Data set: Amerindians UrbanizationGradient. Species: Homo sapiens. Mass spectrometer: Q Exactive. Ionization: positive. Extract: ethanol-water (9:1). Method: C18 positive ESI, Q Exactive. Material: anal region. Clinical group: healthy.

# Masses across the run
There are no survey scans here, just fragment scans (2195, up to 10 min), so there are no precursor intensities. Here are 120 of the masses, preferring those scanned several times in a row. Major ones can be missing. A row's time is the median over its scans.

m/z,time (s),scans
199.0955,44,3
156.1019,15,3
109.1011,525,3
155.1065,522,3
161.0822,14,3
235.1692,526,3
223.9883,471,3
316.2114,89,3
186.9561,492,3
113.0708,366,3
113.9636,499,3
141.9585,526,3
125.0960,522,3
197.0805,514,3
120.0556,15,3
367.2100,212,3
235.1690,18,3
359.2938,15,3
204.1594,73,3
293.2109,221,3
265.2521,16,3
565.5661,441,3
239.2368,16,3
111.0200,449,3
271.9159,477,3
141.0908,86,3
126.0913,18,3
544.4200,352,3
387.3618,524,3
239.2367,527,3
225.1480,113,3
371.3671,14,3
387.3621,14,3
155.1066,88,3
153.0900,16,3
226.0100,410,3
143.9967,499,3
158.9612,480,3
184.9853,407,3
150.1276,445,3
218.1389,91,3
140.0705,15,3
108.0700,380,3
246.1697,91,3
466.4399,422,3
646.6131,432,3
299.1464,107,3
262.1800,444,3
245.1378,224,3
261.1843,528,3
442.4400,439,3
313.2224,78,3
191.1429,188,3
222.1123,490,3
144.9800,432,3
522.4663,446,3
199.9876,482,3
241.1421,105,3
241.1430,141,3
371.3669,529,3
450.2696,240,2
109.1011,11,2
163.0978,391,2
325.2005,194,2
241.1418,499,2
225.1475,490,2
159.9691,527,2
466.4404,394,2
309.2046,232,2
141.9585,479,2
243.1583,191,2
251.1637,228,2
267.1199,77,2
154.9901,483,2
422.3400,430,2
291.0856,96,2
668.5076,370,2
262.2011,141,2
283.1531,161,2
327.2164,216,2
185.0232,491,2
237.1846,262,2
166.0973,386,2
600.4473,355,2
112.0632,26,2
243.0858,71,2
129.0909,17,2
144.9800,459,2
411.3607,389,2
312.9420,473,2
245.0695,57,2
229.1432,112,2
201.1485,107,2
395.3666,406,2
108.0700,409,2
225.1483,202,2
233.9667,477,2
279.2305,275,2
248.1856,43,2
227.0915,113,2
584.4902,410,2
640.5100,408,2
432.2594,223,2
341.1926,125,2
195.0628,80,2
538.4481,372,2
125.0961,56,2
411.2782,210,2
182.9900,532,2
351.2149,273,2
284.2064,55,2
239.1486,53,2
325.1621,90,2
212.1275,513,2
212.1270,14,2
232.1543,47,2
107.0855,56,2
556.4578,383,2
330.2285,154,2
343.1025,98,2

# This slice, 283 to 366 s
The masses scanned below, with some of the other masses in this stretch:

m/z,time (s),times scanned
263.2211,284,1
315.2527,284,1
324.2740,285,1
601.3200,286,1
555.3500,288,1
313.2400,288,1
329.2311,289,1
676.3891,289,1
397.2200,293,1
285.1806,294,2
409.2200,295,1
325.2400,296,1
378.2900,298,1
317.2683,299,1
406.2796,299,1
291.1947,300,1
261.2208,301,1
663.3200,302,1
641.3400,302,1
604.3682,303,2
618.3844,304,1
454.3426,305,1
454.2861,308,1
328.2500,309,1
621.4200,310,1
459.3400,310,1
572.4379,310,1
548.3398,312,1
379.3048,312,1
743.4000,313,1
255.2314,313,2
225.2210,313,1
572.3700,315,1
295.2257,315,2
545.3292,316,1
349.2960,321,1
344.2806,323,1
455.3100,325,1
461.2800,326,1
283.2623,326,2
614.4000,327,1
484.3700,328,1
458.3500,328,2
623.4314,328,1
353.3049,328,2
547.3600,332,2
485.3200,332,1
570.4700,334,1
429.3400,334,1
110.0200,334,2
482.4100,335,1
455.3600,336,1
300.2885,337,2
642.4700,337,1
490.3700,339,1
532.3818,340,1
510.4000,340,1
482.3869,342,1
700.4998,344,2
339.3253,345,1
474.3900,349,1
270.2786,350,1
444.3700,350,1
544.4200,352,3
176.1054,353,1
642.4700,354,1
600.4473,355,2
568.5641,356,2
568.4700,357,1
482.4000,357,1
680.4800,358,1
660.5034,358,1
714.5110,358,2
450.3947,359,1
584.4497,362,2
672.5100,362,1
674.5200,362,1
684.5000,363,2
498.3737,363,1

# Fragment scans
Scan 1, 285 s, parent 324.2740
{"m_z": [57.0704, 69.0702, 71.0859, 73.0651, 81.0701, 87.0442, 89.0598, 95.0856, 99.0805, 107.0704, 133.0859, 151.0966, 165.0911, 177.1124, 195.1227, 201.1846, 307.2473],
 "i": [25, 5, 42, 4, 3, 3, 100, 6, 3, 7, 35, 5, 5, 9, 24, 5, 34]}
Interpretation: Tentatively CCCCCCCCOCCOCCOCCOCCO (C16H34O5, [M+NH4]+). (p = 0.65). Likely class: Organooxygen compounds.
Assigned peaks: m/z 57.0704 C4H9+ | m/z 69.0702 C5H9+ | m/z 71.0859 C5H11+ | m/z 73.0651 C4H9O+ | m/z 89.0598 C4H9O2+ | m/z 95.0856 C7H11+ | m/z 107.0704 C4H11O3+ | m/z 151.0966 C6H15O4+ | m/z 177.1124 C8H17O4+ | m/z 195.1227 C8H19O5+ | m/z 307.2473 C16H35O5+ loss of NH3
Possible structures for C16H34O5 [M+NH4]+ (probability): CCCCCCCCOCCOCCOCCOCCO: 65% | none of these: 35%

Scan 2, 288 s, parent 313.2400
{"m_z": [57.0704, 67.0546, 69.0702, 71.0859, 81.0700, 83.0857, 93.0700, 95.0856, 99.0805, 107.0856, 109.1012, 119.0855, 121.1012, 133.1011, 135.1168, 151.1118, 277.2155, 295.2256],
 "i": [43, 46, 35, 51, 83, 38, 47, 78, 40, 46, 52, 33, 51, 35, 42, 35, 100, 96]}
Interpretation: Fragments with one fitting formula: 135.1168 C10H15+, 109.1012 C8H13+, 107.0856 C8H11+, 95.0856 C7H11+, 93.0700 C7H9+, 83.0857 C6H11+, 81.0700 C6H9+, 71.0859 C5H11+, 69.0702 C5H9+, 67.0546 C5H7+, 57.0704 C4H9+. Formula: undetermined. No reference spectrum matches.

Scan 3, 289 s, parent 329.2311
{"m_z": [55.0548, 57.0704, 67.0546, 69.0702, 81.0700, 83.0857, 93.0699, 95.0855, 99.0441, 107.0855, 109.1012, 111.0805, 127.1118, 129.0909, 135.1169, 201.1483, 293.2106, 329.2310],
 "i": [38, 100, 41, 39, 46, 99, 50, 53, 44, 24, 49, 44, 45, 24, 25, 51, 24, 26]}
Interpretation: Appears at about the same time as scan 1, and the two masses fit one molecule, C16H34O5, as [M+NH4]+ there and [M+Na]+ here. Without that clue: Ion formula probably C18H33O5+. (p = 0.81).
Assigned peaks: m/z 55.0548 C4H7+ | m/z 57.0704 C4H9+ | m/z 67.0546 C5H7+ | m/z 69.0702 C5H9+ | m/z 81.0700 C6H9+ | m/z 83.0857 C6H11+ | m/z 93.0699 C7H9+ | m/z 95.0855 C7H11+ | m/z 99.0441 C5H7O2+ | m/z 107.0855 C8H11+ | m/z 109.1012 C8H13+ | m/z 111.0805 C7H11O+ | m/z 127.1118 C8H15O+ | m/z 129.0909 C7H13O2+ | m/z 135.1169 C10H15+ | m/z 201.1483 C11H21O3+ | m/z 293.2106 C18H29O3+ loss of 2 H2O | m/z 329.2310 C18H33O5+ precursor

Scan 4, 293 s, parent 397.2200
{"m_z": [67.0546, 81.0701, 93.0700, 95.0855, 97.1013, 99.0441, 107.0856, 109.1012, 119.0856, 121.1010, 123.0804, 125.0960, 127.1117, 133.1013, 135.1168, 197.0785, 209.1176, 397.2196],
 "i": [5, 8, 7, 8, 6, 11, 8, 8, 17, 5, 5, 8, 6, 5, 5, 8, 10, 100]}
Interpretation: Ion formula probably C19H34NaO7+. (p = 0.52).
Assigned peaks: m/z 67.0546 C5H7+ | m/z 81.0701 C6H9+ | m/z 93.0700 C7H9+ | m/z 95.0855 C7H11+ | m/z 97.1013 C7H13+ | m/z 99.0441 C5H7O2+ | m/z 107.0856 C8H11+ | m/z 109.1012 C8H13+ | m/z 119.0856 C9H11+ | m/z 127.1117 C8H15O+ | m/z 135.1168 C10H15+ | m/z 197.0785 C8H14NaO4+ | m/z 209.1176 C12H17O3+ | m/z 397.2196 C19H34NaO7+ precursor

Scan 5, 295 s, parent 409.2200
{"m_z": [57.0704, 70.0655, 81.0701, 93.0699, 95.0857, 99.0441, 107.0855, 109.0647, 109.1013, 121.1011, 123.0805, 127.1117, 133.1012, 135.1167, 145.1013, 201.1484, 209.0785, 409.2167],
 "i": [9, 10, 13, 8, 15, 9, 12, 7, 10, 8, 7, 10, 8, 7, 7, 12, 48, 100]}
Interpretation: Fragments with one fitting formula: 145.1013 C11H13+, 135.1167 C10H15+, 109.1013 C8H13+, 107.0855 C8H11+, 95.0857 C7H11+, 93.0699 C7H9+, 81.0701 C6H9+, 70.0655 C4H8N+, 57.0704 C4H9+. Possible markers: 70.0655 (proline immonium). Formula: undetermined. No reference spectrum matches.

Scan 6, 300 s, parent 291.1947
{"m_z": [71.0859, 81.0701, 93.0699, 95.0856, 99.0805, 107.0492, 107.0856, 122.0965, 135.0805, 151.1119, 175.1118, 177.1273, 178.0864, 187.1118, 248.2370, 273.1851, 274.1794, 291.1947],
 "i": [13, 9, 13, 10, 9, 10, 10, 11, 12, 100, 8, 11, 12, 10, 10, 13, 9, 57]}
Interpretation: Tentatively the lipid FA 18:4;O2 (C18H28O4, [M+H-H2O]+). (p = 0.51).
Assigned peaks: m/z 71.0859 C5H11+ | m/z 81.0701 C6H9+ | m/z 93.0699 C7H9+ | m/z 95.0856 C7H11+ | m/z 99.0805 C6H11O+ | m/z 107.0492 C7H7O+ | m/z 107.0856 C8H11+ | m/z 151.1119 C10H15O+ | m/z 175.1118 C12H15O+ | m/z 177.1273 C12H17O+ | m/z 187.1118 C13H15O+ | m/z 273.1851 C18H25O2+ loss of H2O | m/z 291.1947 C18H27O3+ precursor

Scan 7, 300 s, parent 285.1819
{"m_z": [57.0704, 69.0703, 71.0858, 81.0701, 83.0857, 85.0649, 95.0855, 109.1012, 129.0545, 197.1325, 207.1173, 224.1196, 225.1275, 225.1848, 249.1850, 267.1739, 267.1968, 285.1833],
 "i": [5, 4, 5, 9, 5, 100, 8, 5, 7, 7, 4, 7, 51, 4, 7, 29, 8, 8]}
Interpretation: Ion formula probably C19H25O2+. (p = 0.79).
Assigned peaks: m/z 57.0704 C4H9+ | m/z 69.0703 C5H9+ | m/z 71.0858 C5H11+ | m/z 81.0701 C6H9+ | m/z 83.0857 C6H11+ | m/z 85.0649 C5H9O+ | m/z 95.0855 C7H11+ | m/z 109.1012 C8H13+ | m/z 197.1325 C15H17+ loss of C4H8O2 | m/z 207.1173 C16H15+ | m/z 225.1275 C16H17O+ loss of C3H8O | m/z 267.1739 C19H23O+ loss of H2O | m/z 285.1833 C19H25O2+ precursor

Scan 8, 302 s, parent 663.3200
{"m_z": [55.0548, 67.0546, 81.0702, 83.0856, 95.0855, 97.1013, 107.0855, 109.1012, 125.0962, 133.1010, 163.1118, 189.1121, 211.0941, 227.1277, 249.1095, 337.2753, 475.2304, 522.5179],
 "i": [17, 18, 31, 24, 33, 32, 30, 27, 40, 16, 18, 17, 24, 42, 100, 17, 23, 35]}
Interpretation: Fragments with one fitting formula: 109.1012 C8H13+, 107.0855 C8H11+, 97.1013 C7H13+, 95.0855 C7H11+, 83.0856 C6H11+, 81.0702 C6H9+, 67.0546 C5H7+, 55.0548 C4H7+. Formula: undetermined. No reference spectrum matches.

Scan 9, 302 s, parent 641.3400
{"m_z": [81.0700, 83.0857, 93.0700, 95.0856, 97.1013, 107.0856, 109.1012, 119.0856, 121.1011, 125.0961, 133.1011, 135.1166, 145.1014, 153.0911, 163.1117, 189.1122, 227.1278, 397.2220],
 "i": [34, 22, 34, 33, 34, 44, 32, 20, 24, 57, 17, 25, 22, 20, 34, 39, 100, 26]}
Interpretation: Fragments with one fitting formula: 145.1014 C11H13+, 135.1166 C10H15+, 119.0856 C9H11+, 109.1012 C8H13+, 107.0856 C8H11+, 97.1013 C7H13+, 95.0856 C7H11+, 93.0700 C7H9+, 83.0857 C6H11+, 81.0700 C6H9+. Formula: undetermined. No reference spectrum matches.

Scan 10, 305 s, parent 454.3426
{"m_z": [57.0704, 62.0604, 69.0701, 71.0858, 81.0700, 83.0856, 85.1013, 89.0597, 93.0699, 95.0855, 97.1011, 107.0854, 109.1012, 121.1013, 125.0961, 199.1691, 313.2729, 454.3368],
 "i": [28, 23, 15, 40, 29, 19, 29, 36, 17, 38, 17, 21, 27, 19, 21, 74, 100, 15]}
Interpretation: Fragments with one fitting formula: 109.1012 C8H13+, 107.0854 C8H11+, 97.1011 C7H13+, 95.0855 C7H11+, 93.0699 C7H9+, 89.0597 C4H9O2+, 85.1013 C6H13+, 83.0856 C6H11+, 81.0700 C6H9+, 71.0858 C5H11+, 69.0701 C5H9+, 62.0604 C2H8NO+, 57.0704 C4H9+. Possible markers: 89.0597 (polyethylene glycol unit). Tentative formulas, best first: C28H44N3O2+, score 0.27. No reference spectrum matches.

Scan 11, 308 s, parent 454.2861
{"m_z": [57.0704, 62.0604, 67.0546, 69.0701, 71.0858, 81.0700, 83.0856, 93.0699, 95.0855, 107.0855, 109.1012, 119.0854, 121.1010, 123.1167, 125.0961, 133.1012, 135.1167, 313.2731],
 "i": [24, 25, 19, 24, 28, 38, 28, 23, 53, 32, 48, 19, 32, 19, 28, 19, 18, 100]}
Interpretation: Fragments with one fitting formula: 135.1167 C10H15+, 123.1167 C9H15+, 119.0854 C9H11+, 109.1012 C8H13+, 107.0855 C8H11+, 95.0855 C7H11+, 93.0699 C7H9+, 83.0856 C6H11+, 81.0700 C6H9+, 71.0858 C5H11+, 69.0701 C5H9+, 67.0546 C5H7+, 62.0604 C2H8NO+, 57.0704 C4H9+. Formula: undetermined. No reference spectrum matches.

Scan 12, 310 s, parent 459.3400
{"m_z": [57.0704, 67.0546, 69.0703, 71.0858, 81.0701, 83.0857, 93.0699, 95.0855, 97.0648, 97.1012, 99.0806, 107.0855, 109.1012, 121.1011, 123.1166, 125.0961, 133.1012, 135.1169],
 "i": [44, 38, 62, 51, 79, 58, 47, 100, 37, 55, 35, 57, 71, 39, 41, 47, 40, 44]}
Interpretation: Fragments with one fitting formula: 135.1169 C10H15+, 123.1166 C9H15+, 109.1012 C8H13+, 107.0855 C8H11+, 99.0806 C6H11O+, 97.1012 C7H13+, 95.0855 C7H11+, 93.0699 C7H9+, 83.0857 C6H11+, 81.0701 C6H9+, 71.0858 C5H11+, 69.0703 C5H9+, 67.0546 C5H7+, 57.0704 C4H9+. Tentative formulas, best first: C24H47N2O6+, score 0.10. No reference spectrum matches.

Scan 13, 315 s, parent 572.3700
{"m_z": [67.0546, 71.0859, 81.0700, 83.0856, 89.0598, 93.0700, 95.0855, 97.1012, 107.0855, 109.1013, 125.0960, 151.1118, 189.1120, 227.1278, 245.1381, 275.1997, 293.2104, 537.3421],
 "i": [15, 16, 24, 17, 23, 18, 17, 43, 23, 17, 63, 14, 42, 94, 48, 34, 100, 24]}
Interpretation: Ion formula probably C30H55NO7P+. This scan alone may not settle the call. (p = 0.81).
Assigned peaks: m/z 67.0546 C5H7+ | m/z 71.0859 C5H11+ | m/z 81.0700 C6H9+ | m/z 83.0856 C6H11+ | m/z 93.0700 C7H9+ | m/z 95.0855 C7H11+ | m/z 97.1012 C7H13+ | m/z 107.0855 C8H11+ | m/z 109.1013 C8H13+ | m/z 151.1118 C10H15O+ | m/z 189.1120 C9H17O4+ | m/z 227.1278 C12H19O4+ | m/z 275.1997 C18H27O2+ | m/z 293.2104 C18H29O3+

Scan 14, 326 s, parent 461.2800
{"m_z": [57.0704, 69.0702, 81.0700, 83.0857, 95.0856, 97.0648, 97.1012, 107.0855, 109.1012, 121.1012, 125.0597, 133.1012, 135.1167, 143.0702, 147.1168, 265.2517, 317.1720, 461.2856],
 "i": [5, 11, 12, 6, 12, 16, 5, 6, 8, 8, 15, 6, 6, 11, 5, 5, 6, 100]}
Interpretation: Fragments with one fitting formula: 147.1168 C11H15+, 135.1167 C10H15+, 109.1012 C8H13+, 107.0855 C8H11+, 97.1012 C7H13+, 95.0856 C7H11+, 83.0857 C6H11+, 81.0700 C6H9+, 69.0702 C5H9+, 57.0704 C4H9+. Tentative formulas, best first: C29H37N2O3+, score 0.28. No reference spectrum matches.

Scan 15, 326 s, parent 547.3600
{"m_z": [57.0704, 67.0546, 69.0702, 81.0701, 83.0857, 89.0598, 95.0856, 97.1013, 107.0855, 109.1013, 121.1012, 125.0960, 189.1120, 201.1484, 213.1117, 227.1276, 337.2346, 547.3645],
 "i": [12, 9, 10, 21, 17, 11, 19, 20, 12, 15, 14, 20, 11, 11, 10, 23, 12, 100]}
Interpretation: Tentative formulas, best first: C32H51O7+, score 0.59; C27H51N2O9+, score 0.20; C30H52NaO7+, score 0.14. If C32H51O7+: assigned product ions: 227.1276 C12H19O4+, 213.1117 C11H17O4+, 201.1484 C11H21O3+, 189.1120 C9H17O4+, 109.1013 C8H13+, 107.0855 C8H11+, 97.1013 C7H13+, 95.0856 C7H11+, 83.0857 C6H11+, 81.0701 C6H9+, 69.0702 C5H9+, 67.0546 C5H7+, 57.0704 C4H9+. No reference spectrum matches.

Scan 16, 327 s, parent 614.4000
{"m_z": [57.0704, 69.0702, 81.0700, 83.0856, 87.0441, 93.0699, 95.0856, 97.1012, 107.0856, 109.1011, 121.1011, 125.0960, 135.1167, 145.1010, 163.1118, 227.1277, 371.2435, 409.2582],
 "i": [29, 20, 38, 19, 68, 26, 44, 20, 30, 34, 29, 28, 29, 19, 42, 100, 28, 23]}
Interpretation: Fragments with one fitting formula: 145.1010 C11H13+, 135.1167 C10H15+, 109.1011 C8H13+, 107.0856 C8H11+, 97.1012 C7H13+, 95.0856 C7H11+, 93.0699 C7H9+, 87.0441 C4H7O2+, 83.0856 C6H11+, 81.0700 C6H9+, 69.0702 C5H9+, 57.0704 C4H9+. Formula: undetermined. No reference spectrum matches.

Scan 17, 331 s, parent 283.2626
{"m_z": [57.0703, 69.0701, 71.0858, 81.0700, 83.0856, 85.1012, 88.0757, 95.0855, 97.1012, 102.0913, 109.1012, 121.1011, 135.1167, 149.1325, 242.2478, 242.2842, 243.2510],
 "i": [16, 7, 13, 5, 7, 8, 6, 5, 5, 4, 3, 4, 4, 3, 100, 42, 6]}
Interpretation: Ion formula probably C18H35O2+. Much of the strong signal is not assigned to this ion.

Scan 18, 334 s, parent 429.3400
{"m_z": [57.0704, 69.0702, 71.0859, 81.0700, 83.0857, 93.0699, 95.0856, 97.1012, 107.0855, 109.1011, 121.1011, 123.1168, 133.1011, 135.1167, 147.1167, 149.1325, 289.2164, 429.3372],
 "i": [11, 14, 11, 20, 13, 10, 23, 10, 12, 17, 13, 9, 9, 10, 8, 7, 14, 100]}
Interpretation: Fragments with one fitting formula: 149.1325 C11H17+, 147.1167 C11H15+, 135.1167 C10H15+, 123.1168 C9H15+, 109.1011 C8H13+, 107.0855 C8H11+, 97.1012 C7H13+, 95.0856 C7H11+, 93.0699 C7H9+, 83.0857 C6H11+, 81.0700 C6H9+, 71.0859 C5H11+, 69.0702 C5H9+, 57.0704 C4H9+. Tentative formulas, best first: C25H49O3S+, score 0.45. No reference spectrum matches.

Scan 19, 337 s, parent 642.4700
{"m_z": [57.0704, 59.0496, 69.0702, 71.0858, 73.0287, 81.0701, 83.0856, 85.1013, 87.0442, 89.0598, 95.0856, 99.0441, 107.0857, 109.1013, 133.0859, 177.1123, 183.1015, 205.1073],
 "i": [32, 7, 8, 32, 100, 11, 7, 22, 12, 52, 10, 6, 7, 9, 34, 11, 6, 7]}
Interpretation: Fragments with one fitting formula: 109.1013 C8H13+, 107.0857 C8H11+, 95.0856 C7H11+, 89.0598 C4H9O2+, 87.0442 C4H7O2+, 85.1013 C6H13+, 83.0856 C6H11+, 81.0701 C6H9+, 73.0287 C3H5O2+, 71.0858 C5H11+, 69.0702 C5H9+, 59.0496 C3H7O+, 57.0704 C4H9+. Possible markers: 89.0598 (polyethylene glycol unit). Formula: undetermined. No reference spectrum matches.

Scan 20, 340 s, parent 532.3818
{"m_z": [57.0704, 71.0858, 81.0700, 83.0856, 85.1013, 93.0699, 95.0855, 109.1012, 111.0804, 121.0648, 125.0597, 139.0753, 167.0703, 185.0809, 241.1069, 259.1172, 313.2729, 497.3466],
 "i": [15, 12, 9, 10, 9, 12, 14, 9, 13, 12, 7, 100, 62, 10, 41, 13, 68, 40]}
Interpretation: Ion formula probably C28H54NO8+.
Assigned peaks: m/z 57.0704 C4H9+ | m/z 71.0858 C5H11+ | m/z 81.0700 C6H9+ | m/z 83.0856 C6H11+ | m/z 85.1013 C6H13+ | m/z 93.0699 C7H9+ | m/z 95.0855 C7H11+ | m/z 109.1012 C8H13+ | m/z 111.0804 C7H11O+ | m/z 121.0648 C8H9O+ | m/z 125.0597 C7H9O2+ | m/z 139.0753 C8H11O2+ | m/z 167.0703 C9H11O3+ | m/z 185.0809 C9H13O4+ | m/z 241.1069 C12H17O5+ | m/z 259.1172 C12H19O6+ | m/z 313.2729 C19H37O3+ | m/z 497.3466 C28H49O7+ loss of H2O + NH3

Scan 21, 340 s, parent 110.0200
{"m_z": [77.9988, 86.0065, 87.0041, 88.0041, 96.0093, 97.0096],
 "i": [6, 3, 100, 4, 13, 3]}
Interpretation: Reads as inorganic or metal-containing ion. This scan alone may not settle the call. (p = 0.90)

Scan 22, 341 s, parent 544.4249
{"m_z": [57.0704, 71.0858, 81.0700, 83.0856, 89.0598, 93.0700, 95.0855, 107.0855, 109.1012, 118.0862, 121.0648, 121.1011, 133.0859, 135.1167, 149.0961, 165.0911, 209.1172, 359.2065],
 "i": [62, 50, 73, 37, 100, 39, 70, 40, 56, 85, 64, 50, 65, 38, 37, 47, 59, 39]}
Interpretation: Fragments with one fitting formula: 135.1167 C10H15+, 118.0862 C5H12NO2+, 109.1012 C8H13+, 107.0855 C8H11+, 95.0855 C7H11+, 93.0700 C7H9+, 89.0598 C4H9O2+, 83.0856 C6H11+, 81.0700 C6H9+, 71.0858 C5H11+, 57.0704 C4H9+. Possible markers: 89.0598 (polyethylene glycol unit). Formula: undetermined. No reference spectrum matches.

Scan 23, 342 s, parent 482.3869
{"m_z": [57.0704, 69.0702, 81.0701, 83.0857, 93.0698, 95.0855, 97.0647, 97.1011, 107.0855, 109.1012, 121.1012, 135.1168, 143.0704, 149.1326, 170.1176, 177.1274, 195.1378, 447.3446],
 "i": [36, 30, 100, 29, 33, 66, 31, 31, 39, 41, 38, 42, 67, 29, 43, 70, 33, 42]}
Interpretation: Ion formula probably C28H52NO5+. (p = 0.78).
Assigned peaks: m/z 57.0704 C4H9+ | m/z 69.0702 C5H9+ | m/z 81.0701 C6H9+ | m/z 83.0857 C6H11+ | m/z 93.0698 C7H9+ | m/z 95.0855 C7H11+ | m/z 97.0647 C6H9O+ | m/z 97.1011 C7H13+ | m/z 107.0855 C8H11+ | m/z 109.1012 C8H13+ | m/z 135.1168 C10H15+ | m/z 143.0704 C7H11O3+ | m/z 149.1326 C11H17+ | m/z 170.1176 C9H16NO2+ | m/z 177.1274 C12H17O+ | m/z 195.1378 C12H19O2+ | m/z 447.3446 C28H47O4+ loss of H2O + NH3

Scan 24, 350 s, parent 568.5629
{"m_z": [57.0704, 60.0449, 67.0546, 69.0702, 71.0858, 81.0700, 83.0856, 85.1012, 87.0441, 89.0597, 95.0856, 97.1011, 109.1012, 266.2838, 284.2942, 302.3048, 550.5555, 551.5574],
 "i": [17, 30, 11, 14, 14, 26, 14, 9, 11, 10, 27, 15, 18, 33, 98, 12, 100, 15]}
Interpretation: Tentatively the lipid Cer 36:0;O2 (C36H73NO3, [M+H]+). (p = 0.68).
Assigned peaks: m/z 57.0704 C4H9+ | m/z 60.0449 C2H6NO+ | m/z 67.0546 C5H7+ | m/z 69.0702 C5H9+ | m/z 71.0858 C5H11+ | m/z 81.0700 C6H9+ | m/z 83.0856 C6H11+ | m/z 85.1012 C6H13+ | m/z 87.0441 C4H7O2+ | m/z 95.0856 C7H11+ | m/z 97.1011 C7H13+ | m/z 109.1012 C8H13+ | m/z 266.2838 C18H36N+ | m/z 284.2942 C18H38NO+ | m/z 302.3048 C18H40NO2+ | m/z 550.5555 C36H72NO2+ loss of H2O

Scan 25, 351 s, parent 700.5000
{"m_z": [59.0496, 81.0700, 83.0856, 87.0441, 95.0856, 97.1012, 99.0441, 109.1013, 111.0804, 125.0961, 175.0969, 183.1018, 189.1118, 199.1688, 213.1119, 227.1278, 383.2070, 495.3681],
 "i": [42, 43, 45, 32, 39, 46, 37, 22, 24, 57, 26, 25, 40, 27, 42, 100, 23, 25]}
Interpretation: Ion formula probably C38H70NO10+.
Assigned peaks: m/z 59.0496 C3H7O+ | m/z 81.0700 C6H9+ | m/z 83.0856 C6H11+ | m/z 87.0441 C4H7O2+ | m/z 95.0856 C7H11+ | m/z 97.1012 C7H13+ | m/z 99.0441 C5H7O2+ | m/z 109.1013 C8H13+ | m/z 111.0804 C7H11O+ | m/z 175.0969 C8H15O4+ | m/z 183.1018 C10H15O3+ | m/z 189.1118 C9H17O4+ | m/z 199.1688 C12H23O2+ | m/z 213.1119 C11H17O4+ | m/z 227.1278 C12H19O4+ | m/z 383.2070 C20H31O7+ | m/z 495.3681 C29H51O6+

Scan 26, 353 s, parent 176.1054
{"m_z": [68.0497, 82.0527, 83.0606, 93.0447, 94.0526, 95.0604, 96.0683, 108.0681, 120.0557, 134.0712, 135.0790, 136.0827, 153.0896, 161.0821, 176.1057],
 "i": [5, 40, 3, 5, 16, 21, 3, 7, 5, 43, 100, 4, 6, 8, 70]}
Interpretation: Formula: undetermined. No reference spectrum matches.

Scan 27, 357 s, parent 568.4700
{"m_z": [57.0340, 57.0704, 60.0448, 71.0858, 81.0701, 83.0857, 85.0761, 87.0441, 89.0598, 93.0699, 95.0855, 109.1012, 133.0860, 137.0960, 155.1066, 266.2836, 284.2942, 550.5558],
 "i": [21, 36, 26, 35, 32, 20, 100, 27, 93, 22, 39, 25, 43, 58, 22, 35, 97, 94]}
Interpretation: Fragments with one fitting formula: 109.1012 C8H13+, 95.0855 C7H11+, 93.0699 C7H9+, 89.0598 C4H9O2+, 87.0441 C4H7O2+, 85.0761 C4H9N2+, 83.0857 C6H11+, 81.0701 C6H9+, 71.0858 C5H11+, 60.0448 C2H6NO+, 57.0704 C4H9+, 57.0340 C3H5O+. Possible markers: 89.0598 (polyethylene glycol unit). Formula: undetermined. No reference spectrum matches.

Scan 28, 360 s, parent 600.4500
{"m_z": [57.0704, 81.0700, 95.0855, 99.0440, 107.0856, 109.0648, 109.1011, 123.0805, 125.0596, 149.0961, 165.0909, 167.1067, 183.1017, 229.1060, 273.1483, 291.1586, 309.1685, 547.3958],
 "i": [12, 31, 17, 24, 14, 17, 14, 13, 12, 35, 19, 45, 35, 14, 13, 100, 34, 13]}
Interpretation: Ion formula probably C33H62NO8+. This scan alone may not settle the call. (p = 0.61).
Assigned peaks: m/z 57.0704 C4H9+ | m/z 81.0700 C6H9+ | m/z 95.0855 C7H11+ | m/z 99.0440 C5H7O2+ | m/z 107.0856 C8H11+ | m/z 109.0648 C7H9O+ | m/z 109.1011 C8H13+ | m/z 125.0596 C7H9O2+ | m/z 149.0961 C10H13O+ | m/z 165.0909 C10H13O2+ | m/z 167.1067 C10H15O2+ | m/z 183.1017 C10H15O3+ | m/z 229.1060 C11H17O5+ | m/z 273.1483 C17H21O3+ | m/z 291.1586 C17H23O4+ | m/z 309.1685 C17H25O5+

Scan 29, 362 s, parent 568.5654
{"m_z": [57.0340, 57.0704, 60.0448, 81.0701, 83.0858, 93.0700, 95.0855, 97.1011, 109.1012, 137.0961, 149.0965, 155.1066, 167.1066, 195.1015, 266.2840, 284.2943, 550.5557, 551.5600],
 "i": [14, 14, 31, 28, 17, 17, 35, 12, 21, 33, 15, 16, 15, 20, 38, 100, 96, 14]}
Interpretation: Tentatively the lipid Cer 36:0;O2 (C36H73NO3, [M+H]+). (p = 0.66).
Assigned peaks: m/z 57.0340 C3H5O+ | m/z 57.0704 C4H9+ | m/z 60.0448 C2H6NO+ | m/z 81.0701 C6H9+ | m/z 83.0858 C6H11+ | m/z 93.0700 C7H9+ | m/z 95.0855 C7H11+ | m/z 97.1011 C7H13+ | m/z 109.1012 C8H13+ | m/z 137.0961 C9H13O+ | m/z 149.0965 C10H13O+ | m/z 155.1066 C9H15O2+ | m/z 167.1066 C10H15O2+ | m/z 266.2840 C18H36N+ | m/z 284.2943 C18H38NO+ | m/z 550.5557 C36H72NO2+ loss of H2O

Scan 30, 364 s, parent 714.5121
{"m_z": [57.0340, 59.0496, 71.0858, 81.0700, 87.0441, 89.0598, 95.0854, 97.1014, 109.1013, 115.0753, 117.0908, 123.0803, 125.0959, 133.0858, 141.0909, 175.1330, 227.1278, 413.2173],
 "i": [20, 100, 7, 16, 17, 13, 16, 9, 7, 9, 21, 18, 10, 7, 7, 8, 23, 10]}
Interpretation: Ion formula probably C39H72NO10+.
Assigned peaks: m/z 57.0340 C3H5O+ | m/z 59.0496 C3H7O+ | m/z 71.0858 C5H11+ | m/z 81.0700 C6H9+ | m/z 87.0441 C4H7O2+ | m/z 95.0854 C7H11+ | m/z 97.1014 C7H13+ | m/z 109.1013 C8H13+ | m/z 115.0753 C6H11O2+ | m/z 117.0908 C6H13O2+ | m/z 141.0909 C8H13O2+ | m/z 175.1330 C9H19O3+ | m/z 227.1278 C12H19O4+ | m/z 413.2173 C21H33O8+

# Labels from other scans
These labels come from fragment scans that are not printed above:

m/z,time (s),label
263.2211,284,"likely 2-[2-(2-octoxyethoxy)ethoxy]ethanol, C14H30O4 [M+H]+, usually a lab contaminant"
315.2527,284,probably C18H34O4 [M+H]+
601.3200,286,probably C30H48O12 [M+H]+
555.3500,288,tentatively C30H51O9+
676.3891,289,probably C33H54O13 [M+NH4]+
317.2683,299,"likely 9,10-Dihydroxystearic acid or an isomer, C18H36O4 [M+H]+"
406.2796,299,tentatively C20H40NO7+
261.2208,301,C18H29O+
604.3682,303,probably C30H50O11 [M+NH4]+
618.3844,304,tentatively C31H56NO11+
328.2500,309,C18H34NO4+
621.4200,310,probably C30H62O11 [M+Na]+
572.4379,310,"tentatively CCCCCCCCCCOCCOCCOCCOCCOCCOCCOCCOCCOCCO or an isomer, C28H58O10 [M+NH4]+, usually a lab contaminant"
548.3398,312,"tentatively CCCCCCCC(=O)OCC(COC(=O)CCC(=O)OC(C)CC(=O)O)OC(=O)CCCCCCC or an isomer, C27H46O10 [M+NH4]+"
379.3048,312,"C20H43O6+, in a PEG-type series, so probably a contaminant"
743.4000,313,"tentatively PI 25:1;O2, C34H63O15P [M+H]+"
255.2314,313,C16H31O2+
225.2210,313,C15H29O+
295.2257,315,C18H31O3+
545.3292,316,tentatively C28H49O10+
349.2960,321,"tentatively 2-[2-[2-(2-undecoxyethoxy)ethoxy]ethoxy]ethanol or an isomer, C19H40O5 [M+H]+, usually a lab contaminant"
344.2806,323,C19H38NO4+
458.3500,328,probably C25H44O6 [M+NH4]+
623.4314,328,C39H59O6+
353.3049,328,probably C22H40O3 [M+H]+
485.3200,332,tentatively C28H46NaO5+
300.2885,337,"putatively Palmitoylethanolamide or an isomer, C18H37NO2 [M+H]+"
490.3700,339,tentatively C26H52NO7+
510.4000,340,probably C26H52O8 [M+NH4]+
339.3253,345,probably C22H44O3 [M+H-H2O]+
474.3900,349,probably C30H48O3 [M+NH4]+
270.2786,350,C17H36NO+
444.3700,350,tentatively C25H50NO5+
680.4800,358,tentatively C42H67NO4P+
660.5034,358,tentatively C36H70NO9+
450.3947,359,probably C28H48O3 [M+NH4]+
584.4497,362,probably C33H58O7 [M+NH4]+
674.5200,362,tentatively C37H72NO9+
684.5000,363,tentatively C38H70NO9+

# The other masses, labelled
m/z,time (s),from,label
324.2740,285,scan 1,"tentatively CCCCCCCCOCCOCCOCCOCCO, C16H34O5 [M+NH4]+, usually a lab contaminant"
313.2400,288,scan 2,not assigned
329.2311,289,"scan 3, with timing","tentatively C18H33O5+, though it may just be [M+Na]+ of the molecule that gives 324.2740 (tentatively CCCCCCCCOCCOCCOCCOCCO), usually a lab contaminant"
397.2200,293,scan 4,tentatively C19H34NaO7+
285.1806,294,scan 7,tentatively C19H25O2+
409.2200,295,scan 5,not assigned
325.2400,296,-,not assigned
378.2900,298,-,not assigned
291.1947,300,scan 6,"tentatively FA 18:4;O2, C18H28O4 [M+H-H2O]+"
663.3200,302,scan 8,not assigned
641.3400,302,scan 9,not assigned
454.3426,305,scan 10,not assigned
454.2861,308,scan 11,not assigned
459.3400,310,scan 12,not assigned
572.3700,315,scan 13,tentatively C30H55NO7P+
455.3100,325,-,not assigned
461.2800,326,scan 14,not assigned
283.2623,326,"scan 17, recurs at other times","tentatively C18H35O2+ (the spectrum may be mixed) (perhaps background, or a peak's tail)"
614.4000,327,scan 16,not assigned
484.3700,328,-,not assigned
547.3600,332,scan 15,not assigned
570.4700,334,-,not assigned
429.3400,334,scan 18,not assigned
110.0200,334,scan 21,probably an inorganic or metal-containing ion
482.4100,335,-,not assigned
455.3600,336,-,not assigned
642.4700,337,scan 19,not assigned
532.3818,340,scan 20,tentatively C28H54NO8+
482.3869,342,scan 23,tentatively C28H52NO5+
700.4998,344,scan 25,tentatively C38H70NO10+
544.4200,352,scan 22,not assigned
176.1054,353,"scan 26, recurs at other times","not assigned (perhaps background, or a peak's tail)"
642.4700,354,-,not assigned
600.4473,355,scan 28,tentatively C33H62NO8+
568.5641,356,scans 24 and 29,"tentatively Cer 36:0;O2, C36H73NO3 [M+H]+"
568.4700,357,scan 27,not assigned
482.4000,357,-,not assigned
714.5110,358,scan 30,tentatively C39H72NO10+
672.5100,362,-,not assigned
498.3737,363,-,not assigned